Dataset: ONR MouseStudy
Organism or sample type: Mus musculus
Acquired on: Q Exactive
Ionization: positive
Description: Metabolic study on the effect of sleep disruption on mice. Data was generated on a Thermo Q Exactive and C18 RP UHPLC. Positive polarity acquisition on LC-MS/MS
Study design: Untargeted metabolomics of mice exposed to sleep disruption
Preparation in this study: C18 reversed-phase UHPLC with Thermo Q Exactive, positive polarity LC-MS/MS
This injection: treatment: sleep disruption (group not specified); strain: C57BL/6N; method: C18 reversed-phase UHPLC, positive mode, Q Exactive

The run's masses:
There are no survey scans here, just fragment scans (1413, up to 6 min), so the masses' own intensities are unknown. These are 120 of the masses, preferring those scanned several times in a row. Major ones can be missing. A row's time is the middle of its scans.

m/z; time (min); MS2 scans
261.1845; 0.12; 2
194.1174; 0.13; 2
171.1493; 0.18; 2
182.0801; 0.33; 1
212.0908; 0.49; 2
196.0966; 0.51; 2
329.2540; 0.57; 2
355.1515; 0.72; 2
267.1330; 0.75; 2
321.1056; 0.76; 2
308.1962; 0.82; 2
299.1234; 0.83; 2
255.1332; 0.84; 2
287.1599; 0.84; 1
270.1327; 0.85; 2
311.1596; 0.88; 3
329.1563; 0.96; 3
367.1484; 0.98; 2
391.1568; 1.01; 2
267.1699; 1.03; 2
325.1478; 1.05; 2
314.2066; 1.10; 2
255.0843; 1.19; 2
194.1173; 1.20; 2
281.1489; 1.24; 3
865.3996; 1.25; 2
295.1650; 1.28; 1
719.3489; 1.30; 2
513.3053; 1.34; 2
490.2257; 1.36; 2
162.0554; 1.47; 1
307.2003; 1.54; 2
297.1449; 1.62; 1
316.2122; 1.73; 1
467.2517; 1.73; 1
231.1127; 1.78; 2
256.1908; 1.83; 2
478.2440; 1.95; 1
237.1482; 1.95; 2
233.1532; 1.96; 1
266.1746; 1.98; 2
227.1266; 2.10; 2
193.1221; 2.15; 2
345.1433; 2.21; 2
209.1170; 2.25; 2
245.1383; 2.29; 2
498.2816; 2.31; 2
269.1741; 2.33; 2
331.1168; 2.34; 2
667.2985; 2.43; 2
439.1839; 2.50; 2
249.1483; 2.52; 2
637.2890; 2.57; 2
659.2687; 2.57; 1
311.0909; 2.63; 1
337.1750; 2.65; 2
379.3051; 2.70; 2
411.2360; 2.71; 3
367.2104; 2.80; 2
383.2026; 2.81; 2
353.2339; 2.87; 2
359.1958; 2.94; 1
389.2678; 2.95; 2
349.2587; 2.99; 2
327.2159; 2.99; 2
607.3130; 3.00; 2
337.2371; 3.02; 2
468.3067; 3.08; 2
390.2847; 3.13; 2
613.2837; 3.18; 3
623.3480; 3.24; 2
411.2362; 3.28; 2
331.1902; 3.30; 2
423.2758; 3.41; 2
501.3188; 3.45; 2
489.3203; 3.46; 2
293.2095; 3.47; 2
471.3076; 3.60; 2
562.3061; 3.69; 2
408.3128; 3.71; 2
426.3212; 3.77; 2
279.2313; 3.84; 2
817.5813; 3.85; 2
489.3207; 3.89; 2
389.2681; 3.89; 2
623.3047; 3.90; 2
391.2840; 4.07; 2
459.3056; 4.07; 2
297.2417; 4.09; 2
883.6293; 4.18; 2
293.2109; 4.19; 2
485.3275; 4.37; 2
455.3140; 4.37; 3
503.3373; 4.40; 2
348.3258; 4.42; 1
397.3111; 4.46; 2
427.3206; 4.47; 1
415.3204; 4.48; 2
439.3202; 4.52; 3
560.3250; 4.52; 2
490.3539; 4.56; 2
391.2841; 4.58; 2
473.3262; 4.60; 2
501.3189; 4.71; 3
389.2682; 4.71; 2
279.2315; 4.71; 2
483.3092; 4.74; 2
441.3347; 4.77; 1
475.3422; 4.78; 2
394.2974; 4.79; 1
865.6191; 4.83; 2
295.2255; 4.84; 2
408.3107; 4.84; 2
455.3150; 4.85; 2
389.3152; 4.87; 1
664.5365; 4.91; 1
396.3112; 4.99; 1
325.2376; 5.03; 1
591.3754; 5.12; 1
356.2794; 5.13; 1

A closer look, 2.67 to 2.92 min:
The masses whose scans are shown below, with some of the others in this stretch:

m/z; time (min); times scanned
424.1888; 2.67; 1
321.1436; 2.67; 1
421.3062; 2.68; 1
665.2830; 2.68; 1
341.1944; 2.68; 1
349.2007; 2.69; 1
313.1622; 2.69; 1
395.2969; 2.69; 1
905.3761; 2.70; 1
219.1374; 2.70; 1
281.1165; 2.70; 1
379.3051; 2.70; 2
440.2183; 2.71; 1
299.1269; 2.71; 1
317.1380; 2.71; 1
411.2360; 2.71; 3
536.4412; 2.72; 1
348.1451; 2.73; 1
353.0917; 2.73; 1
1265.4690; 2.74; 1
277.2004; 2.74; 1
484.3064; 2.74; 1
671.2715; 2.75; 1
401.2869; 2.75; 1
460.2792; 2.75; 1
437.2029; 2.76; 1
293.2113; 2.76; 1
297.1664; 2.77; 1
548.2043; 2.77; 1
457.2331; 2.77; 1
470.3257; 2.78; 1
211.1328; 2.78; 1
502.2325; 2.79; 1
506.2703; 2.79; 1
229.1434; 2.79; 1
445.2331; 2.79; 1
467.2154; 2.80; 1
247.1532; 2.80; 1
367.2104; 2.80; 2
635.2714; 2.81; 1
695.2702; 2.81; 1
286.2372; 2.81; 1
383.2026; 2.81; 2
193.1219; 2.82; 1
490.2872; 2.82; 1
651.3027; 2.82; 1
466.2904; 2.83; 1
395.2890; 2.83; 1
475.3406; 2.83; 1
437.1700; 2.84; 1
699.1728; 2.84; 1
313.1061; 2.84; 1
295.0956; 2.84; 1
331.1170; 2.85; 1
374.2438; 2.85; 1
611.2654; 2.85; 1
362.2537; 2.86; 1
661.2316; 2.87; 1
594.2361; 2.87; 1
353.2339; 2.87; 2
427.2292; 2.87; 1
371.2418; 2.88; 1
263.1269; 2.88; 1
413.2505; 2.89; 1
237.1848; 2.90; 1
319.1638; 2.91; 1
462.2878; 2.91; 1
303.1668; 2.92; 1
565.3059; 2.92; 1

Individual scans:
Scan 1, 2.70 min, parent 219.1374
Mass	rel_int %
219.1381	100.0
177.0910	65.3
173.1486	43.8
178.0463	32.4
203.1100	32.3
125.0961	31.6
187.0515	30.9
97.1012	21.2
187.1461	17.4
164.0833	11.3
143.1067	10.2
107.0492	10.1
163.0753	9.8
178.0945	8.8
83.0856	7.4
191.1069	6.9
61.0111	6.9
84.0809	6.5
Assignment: Composition C14H19O2+; not identified further.

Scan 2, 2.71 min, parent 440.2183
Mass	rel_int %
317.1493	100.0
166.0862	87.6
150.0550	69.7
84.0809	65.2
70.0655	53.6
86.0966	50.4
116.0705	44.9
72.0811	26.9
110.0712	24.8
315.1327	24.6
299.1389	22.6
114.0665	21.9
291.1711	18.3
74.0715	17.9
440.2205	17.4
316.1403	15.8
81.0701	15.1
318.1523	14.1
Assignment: Formula candidates: C24H30N3O5+ 0.64. If right, neutral C24H29N3O5, [M+H]+. Assuming C24H30N3O5+: assigned ions: 317.1493 C17H21N2O4+, 166.0862 C9H12NO2+, 150.0550 C8H8NO2+, 84.0809 C5H10N+.

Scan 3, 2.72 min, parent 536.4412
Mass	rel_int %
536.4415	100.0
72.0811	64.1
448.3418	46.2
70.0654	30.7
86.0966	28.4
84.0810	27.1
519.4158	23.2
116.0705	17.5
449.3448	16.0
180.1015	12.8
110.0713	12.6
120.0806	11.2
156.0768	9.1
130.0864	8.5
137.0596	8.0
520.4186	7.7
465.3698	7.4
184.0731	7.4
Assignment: Fragment formulas: 448.3418 C27H46NO4+, 72.0811 C4H10N+, 70.0654 C4H8N+. Ion formula probably C31H58N3O4+.

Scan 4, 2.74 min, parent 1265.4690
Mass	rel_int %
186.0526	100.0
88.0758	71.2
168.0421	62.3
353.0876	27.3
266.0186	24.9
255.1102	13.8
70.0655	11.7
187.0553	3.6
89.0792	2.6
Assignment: By mass alone: 88.0758 C4H10NO+, 70.0655 C4H8N+.

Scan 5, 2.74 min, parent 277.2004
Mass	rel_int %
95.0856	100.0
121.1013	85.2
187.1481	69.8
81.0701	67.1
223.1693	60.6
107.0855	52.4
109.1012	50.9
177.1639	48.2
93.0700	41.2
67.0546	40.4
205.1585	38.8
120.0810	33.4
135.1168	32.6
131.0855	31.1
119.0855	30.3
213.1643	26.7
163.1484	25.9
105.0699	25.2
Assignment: Mass differences fit 3 H2O to 223.1693. By mass alone: 109.1012 C8H13+, 107.0855 C8H11+, 95.0856 C7H11+, 93.0700 C7H9+, 81.0701 C6H9+.

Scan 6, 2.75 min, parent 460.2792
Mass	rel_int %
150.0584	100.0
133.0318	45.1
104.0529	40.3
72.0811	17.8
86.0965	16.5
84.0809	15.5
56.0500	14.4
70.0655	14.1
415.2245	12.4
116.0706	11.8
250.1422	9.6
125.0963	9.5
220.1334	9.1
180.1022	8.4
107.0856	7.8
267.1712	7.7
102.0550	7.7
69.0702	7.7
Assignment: By mass alone: 86.0965 C5H12N+, 84.0809 C5H10N+, 72.0811 C4H10N+, 70.0655 C4H8N+, 56.0500 C3H6N+.

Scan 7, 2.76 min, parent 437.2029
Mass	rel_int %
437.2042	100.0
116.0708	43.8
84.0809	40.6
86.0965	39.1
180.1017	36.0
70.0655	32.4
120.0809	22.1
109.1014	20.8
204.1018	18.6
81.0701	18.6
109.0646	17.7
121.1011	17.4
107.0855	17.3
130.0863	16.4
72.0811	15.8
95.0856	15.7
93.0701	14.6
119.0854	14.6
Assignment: Ion formula probably C23H30N2NaO5+. Another ion of the same compound would help confirm this.

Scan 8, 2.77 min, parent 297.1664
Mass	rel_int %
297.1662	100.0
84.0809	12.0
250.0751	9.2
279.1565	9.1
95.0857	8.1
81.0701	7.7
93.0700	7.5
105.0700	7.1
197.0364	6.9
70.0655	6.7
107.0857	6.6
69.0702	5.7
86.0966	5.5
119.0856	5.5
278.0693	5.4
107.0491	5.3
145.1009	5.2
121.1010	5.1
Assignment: Mass differences fit H2O to 279.1565. By mass alone: 105.0700 C8H9+, 95.0857 C7H11+, 93.0700 C7H9+, 84.0809 C5H10N+, 81.0701 C6H9+.

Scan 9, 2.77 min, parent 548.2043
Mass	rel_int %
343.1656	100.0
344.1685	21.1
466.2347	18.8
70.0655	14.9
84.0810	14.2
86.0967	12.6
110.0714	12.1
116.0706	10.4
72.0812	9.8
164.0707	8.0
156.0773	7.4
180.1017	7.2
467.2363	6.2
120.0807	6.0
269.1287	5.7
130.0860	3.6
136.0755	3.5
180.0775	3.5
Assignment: Ion formula probably C29H30N3O8+. A better scan would help confirm this.
Ranked candidates for C29H29N3O8 [M+H]+:
  0.11 CC(=O)NC1Cc2ccc(cc2)Oc2cc(ccc2O)CC(C(=O)O)N=C(O)C(Cc2ccc(O)cc2)N=C1O
  0.10 CC(=O)NC1Cc2cccc(c2)Oc2cc(ccc2O)CC(C(=O)O)NC(=O)C(Cc2ccc(O)cc2)NC1=O
  0.79 not listed

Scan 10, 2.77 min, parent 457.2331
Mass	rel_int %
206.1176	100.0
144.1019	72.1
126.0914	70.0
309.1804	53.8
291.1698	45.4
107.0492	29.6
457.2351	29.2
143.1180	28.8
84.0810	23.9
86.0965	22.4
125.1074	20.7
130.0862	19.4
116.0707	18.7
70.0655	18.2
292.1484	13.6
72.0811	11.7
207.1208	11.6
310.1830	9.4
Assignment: Ion formula probably C25H33N2O6+.
Ranked candidates for C25H32N2O6 [M+H]+:
  0.12 O=C(O)CCCN(CCCNC(=O)CCc1ccc(O)cc1)C(=O)CCc1ccc(O)cc1 (in silico)
  0.88 not listed

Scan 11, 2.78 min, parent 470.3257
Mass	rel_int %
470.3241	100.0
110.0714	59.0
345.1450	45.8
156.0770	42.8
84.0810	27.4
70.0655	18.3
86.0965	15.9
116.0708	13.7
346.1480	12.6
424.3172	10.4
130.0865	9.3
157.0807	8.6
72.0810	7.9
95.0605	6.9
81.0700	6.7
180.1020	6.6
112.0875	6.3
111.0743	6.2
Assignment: By mass alone: 130.0865 C6H12NO2+, 116.0708 C5H10NO2+, 86.0965 C5H12N+, 84.0810 C5H10N+, 70.0655 C4H8N+.

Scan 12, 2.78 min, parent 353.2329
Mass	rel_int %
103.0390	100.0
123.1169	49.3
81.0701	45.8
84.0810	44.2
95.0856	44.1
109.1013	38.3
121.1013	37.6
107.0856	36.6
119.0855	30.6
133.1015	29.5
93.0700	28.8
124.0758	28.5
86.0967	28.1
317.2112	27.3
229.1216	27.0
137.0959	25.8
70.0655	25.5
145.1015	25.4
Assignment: Mass differences fit 2 H2O to 317.2112. By mass alone: 123.1169 C9H15+, 103.0390 C4H7O3+, 95.0856 C7H11+, 84.0810 C5H10N+, 81.0701 C6H9+.

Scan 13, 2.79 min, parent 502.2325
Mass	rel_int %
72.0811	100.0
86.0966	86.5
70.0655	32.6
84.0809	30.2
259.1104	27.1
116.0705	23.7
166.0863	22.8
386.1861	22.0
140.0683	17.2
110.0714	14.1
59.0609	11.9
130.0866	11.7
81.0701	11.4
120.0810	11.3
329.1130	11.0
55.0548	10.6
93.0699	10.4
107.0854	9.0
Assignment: By mass alone: 116.0705 C5H10NO2+, 86.0966 C5H12N+, 84.0809 C5H10N+, 72.0811 C4H10N+, 70.0655 C4H8N+.

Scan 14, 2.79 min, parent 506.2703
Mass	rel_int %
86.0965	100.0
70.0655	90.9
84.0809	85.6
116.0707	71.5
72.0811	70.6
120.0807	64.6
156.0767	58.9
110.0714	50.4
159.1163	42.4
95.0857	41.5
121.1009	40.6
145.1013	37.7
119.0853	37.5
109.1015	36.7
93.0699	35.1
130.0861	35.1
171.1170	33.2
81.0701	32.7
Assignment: By mass alone: 116.0707 C5H10NO2+, 86.0965 C5H12N+, 84.0809 C5H10N+, 72.0811 C4H10N+, 70.0655 C4H8N+. Formula candidates: C22H40N3O10+ 0.26.

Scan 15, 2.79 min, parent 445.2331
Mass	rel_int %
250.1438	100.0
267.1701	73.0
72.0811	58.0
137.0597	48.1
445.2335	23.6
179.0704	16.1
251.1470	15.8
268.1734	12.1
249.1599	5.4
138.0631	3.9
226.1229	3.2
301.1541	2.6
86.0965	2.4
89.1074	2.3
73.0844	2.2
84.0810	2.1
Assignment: Tentatively JBIR-94, COc1cc(CCC(=O)NCCCCNC(=O)CCc2ccc(O)c(OC)c2)ccc1O (C24H32N2O6, [M+H]+). Class: Phenols.
Ranked candidates for C24H32N2O6 [M+H]+:
  0.70 JBIR-94, COc1cc(CCC(=O)NCCCCNC(=O)CCc2ccc(O)c(OC)c2)ccc1O
  0.30 not listed

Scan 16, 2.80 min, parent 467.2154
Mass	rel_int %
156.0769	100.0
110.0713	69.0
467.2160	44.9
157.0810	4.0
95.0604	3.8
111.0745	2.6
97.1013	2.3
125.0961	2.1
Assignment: Elutes with scan 15, and together they fit one molecule, C24H32N2O6, as [M+H]+ there and [M+Na]+ here. That would make the ion C24H32N2NaO6+.

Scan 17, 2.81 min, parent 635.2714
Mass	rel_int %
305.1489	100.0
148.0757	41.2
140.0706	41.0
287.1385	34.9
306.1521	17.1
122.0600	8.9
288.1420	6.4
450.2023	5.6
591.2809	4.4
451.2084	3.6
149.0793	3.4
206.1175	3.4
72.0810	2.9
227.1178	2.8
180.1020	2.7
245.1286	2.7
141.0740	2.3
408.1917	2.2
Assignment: Ion C33H39N4O9+, likely [M+H]+ of C33H38N4O9; structure open. A better scan would help confirm this.

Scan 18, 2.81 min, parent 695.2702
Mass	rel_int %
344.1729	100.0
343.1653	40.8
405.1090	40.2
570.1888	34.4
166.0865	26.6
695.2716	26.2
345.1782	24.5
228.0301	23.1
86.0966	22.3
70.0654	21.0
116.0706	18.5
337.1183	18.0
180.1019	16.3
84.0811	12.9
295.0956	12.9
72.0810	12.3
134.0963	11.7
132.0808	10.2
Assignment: By mass alone: 116.0706 C5H10NO2+, 86.0966 C5H12N+, 84.0811 C5H10N+, 72.0810 C4H10N+, 70.0654 C4H8N+.

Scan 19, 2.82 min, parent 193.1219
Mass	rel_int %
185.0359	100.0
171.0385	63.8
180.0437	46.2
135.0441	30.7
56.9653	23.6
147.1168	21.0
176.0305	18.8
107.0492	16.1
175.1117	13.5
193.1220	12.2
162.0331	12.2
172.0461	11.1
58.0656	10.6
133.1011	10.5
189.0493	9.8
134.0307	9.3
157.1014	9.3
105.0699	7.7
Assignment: Mass differences fit H2O to 175.1117, CH2O2 to 147.1168. Composition C12H17O2+; not identified further. A better scan would help confirm this. Some main peaks are unassigned, so the spectrum may be mixed.

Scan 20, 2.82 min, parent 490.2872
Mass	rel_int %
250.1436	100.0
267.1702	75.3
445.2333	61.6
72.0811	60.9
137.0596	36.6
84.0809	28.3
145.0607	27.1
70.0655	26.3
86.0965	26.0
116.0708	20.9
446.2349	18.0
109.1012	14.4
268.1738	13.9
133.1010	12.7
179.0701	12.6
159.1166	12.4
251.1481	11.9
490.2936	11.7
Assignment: Fragments: 445.2333 C24H33N2O6+, 267.1702 C14H23N2O3+, 250.1436 C14H20NO3+, 137.0596 C8H9O2+, 84.0809 C5H10N+, 72.0811 C4H10N+. Ion formula probably C26H40N3O6+.

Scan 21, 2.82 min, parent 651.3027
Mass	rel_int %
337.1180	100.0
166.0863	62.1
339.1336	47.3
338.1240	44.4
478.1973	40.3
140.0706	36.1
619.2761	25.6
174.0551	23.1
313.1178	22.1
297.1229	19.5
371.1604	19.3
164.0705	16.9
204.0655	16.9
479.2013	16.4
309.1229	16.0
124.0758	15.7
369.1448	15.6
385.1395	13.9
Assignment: Mass differences fit CH4O to 619.2761. Assigned ions: 337.1180 C19H17N2O4+, 166.0863 C9H12NO2+. Ion C34H43N4O9+, likely [M+H]+ of C34H42N4O9; structure open.

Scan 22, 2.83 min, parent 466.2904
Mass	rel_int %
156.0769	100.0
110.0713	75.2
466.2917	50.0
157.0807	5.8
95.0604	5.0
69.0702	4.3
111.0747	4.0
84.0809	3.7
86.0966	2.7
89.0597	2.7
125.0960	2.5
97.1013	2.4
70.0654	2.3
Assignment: Ion formula probably C24H40N3O6+. Class: Carboxylic acids and derivatives.

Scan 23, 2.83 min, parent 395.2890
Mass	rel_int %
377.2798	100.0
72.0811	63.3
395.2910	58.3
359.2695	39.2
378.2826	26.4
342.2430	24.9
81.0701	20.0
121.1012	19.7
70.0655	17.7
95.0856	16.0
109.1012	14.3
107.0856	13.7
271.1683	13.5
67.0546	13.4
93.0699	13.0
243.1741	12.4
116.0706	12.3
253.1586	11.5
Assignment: Mass differences fit H2O to 377.2798, 2 H2O to 359.2695. Ion C22H39N2O4+, likely [M+H]+ of C22H38N2O4; structure open.

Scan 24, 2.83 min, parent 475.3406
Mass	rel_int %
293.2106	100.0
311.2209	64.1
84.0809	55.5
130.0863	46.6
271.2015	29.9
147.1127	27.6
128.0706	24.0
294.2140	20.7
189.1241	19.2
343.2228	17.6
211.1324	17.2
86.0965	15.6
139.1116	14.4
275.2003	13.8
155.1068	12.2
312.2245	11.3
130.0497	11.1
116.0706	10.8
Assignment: By mass alone: 155.1068 C9H15O2+, 147.1127 C6H15N2O2+, 130.0863 C6H12NO2+, 86.0965 C5H12N+, 84.0809 C5H10N+.

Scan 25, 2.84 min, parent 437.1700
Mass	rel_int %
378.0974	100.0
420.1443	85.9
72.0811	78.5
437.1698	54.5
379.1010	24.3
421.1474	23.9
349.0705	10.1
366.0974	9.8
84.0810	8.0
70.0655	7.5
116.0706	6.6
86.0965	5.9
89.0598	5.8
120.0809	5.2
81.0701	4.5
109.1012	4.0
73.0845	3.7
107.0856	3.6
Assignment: Mass differences fit NH3 to 420.1443, C3H9N to 378.0974. Ion formula probably C24H25N2O6+.

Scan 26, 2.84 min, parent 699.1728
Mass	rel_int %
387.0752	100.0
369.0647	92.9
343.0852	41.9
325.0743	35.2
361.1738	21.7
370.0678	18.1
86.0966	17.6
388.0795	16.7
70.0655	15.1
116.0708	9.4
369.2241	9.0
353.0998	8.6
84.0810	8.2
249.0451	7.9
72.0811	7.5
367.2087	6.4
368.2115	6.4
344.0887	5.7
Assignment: By mass alone: 116.0708 C5H10NO2+, 86.0966 C5H12N+, 84.0810 C5H10N+, 72.0811 C4H10N+, 70.0655 C4H8N+.

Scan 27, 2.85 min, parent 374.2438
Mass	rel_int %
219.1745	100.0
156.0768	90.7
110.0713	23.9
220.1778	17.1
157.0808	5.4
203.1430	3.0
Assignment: Ion C21H32N3O3+, likely [M+H]+ of C21H31N3O3; structure open. Class: Carboxylic acids and derivatives.
Ranked candidates for C21H31N3O3 [M+H]+:
  0.20 CC(C)(C)c1cc(CNC(Cc2cnc[nH]2)C(=O)O)cc(C(C)(C)C)c1O (in silico)
  0.80 not listed

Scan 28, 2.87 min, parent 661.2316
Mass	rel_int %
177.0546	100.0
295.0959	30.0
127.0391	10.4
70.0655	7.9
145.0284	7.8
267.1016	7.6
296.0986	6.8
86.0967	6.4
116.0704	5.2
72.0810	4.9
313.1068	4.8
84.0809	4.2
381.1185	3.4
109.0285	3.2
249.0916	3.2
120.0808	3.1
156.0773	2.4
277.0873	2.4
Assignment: Ion formula probably C36H37O12+. Another ion of the same compound would help confirm this.

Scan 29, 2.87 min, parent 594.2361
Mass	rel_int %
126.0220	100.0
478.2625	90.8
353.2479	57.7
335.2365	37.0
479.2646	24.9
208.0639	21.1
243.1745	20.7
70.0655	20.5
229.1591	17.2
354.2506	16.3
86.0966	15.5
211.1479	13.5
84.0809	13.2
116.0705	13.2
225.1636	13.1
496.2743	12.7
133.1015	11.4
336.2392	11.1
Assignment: Assigned product ions: 478.2625 C22H40NO10+, 353.2479 C24H33O2+, 335.2365 C24H31O+, 126.0220 C2H8NO3S+. Ion C26H44NO10S2+, likely [M+H]+ of C26H43NO10S2; structure open. Class: Steroids and steroid derivatives.
Ranked candidates for C26H43NO10S2 [M+H]+:
  0.08 CC(CCC(=O)NCCS(=O)(=O)O)C1CCC2C3C(OS(=O)(=O)O)CC4CC(=O)CCC4(C)C3CC(O)C12C (in silico)
  0.07 CC(CCC(=O)NCCS(=O)(=O)O)C1CCC2C3C(O)C=C4CC(OS(=O)(=O)O)CCC4(C)C3CC(O)C12C
  0.06 CC(CCC(=O)NCCS(=O)(=O)O)C1CCC2C3C(O)CC4CC(=O)CCC4(C)C3CC(OS(=O)(=O)O)C12C (in silico)
  0.79 not listed

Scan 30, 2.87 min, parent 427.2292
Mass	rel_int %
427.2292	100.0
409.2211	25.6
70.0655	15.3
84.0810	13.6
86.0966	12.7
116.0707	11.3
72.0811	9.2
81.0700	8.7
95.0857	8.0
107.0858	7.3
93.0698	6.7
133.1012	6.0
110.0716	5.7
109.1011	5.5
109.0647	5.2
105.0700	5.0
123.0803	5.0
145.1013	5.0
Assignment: By mass alone: 116.0707 C5H10NO2+, 86.0966 C5H12N+, 84.0810 C5H10N+, 72.0811 C4H10N+, 70.0655 C4H8N+.

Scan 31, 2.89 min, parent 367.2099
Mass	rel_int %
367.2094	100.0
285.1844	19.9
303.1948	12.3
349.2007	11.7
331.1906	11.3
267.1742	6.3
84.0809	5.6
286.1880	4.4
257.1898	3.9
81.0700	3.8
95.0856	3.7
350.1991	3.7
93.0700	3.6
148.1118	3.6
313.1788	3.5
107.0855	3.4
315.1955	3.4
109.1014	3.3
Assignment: Mass differences fit H2O to 349.2007, 3 H2O to 313.1788, CH2O2 + H2O to 303.1948. By mass alone: 148.1118 C10H14N+, 95.0856 C7H11+, 93.0700 C7H9+, 84.0809 C5H10N+, 81.0700 C6H9+.

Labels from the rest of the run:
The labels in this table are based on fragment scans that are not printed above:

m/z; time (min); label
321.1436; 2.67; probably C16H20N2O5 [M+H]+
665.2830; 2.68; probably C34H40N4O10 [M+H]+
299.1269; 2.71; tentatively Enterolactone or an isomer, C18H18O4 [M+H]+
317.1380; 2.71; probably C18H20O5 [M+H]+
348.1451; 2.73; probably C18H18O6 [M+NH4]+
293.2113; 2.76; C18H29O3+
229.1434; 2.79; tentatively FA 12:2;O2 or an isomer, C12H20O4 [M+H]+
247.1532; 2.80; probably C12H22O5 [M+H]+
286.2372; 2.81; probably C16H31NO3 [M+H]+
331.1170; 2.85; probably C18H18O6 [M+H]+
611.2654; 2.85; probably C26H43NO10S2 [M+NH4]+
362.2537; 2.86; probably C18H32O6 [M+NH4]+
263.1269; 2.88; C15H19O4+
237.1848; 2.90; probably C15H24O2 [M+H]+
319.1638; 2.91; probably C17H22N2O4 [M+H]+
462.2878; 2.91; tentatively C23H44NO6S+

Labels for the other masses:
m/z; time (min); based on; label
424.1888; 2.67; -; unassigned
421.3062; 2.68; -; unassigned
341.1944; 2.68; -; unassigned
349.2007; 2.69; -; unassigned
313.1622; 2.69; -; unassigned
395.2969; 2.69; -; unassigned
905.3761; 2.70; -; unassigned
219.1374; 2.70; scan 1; C14H19O2+
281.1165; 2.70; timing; probably [M+H-H2O]+ of the molecule that gives 299.1269 (tentatively Enterolactone or an isomer)
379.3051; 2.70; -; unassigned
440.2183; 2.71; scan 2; unassigned
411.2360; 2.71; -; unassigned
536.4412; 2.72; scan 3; tentatively C31H58N3O4+
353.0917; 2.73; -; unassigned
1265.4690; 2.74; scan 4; unassigned
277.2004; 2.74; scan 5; unassigned
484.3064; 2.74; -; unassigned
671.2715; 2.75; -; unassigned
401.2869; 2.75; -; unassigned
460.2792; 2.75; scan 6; unassigned
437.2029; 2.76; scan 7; tentatively C23H30N2NaO5+
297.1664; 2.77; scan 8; unassigned
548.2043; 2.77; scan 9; tentatively C29H30N3O8+
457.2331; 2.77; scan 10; tentatively C25H33N2O6+
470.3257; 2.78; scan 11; unassigned
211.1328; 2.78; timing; probably [M+H-H2O]+ of the molecule that gives 229.1434 (tentatively FA 12:2;O2 or an isomer)
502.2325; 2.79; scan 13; unassigned
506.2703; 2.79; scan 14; unassigned
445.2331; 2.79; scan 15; tentatively JBIR-94, C24H32N2O6 [M+H]+
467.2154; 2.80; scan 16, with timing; probably [M+Na]+ of the molecule that gives 445.2331 (tentatively JBIR-94)
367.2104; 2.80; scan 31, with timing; probably [M+Na]+ of the molecule that gives 362.2537 (C18H32O6)
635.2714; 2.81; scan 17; probably C33H38N4O9 [M+H]+
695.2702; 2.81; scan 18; unassigned
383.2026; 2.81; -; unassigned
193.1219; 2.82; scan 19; probably C12H17O2+ (the spectrum may be mixed)
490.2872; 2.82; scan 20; tentatively C26H40N3O6+
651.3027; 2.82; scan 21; probably C34H42N4O9 [M+H]+
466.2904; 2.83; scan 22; tentatively C24H40N3O6+
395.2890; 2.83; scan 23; probably C22H38N2O4 [M+H]+
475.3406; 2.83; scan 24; unassigned
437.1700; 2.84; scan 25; tentatively C24H25N2O6+
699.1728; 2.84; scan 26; unassigned
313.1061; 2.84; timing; probably [M+H-H2O]+ of the molecule that gives 331.1170 (C18H18O6)
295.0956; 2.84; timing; probably [M+H-2H2O]+ of the molecule that gives 331.1170 (C18H18O6)
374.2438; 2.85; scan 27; probably C21H31N3O3 [M+H]+
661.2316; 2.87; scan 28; tentatively C36H37O12+
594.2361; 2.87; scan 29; probably C26H43NO10S2 [M+H]+
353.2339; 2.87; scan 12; unassigned
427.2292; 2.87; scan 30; unassigned
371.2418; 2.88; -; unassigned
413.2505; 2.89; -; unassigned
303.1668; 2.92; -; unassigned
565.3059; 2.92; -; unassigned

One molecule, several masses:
- At 2.71 min, 2 masses probably come from one molecule, tentatively Enterolactone or an isomer (C18H18O4): 299.1269 [M+H]+ and 281.1165 [M+H-H2O]+.
- At 2.79 min, 2 masses probably come from one molecule, tentatively FA 12:2;O2 or an isomer (C12H20O4): 229.1434 [M+H]+ and 211.1328 [M+H-H2O]+.
- At 2.79 min, 2 masses probably come from one molecule, tentatively JBIR-94 (C24H32N2O6): 445.2331 [M+H]+ and 467.2154 [M+Na]+.
- At 2.85 min, 3 masses probably come from one molecule, C18H18O6: 331.1170 [M+H]+, 313.1061 [M+H-H2O]+ and 295.0956 [M+H-2H2O]+.
- At 2.86 min, 2 masses probably come from one molecule, C18H32O6: 362.2537 [M+NH4]+ and 367.2104 [M+Na]+.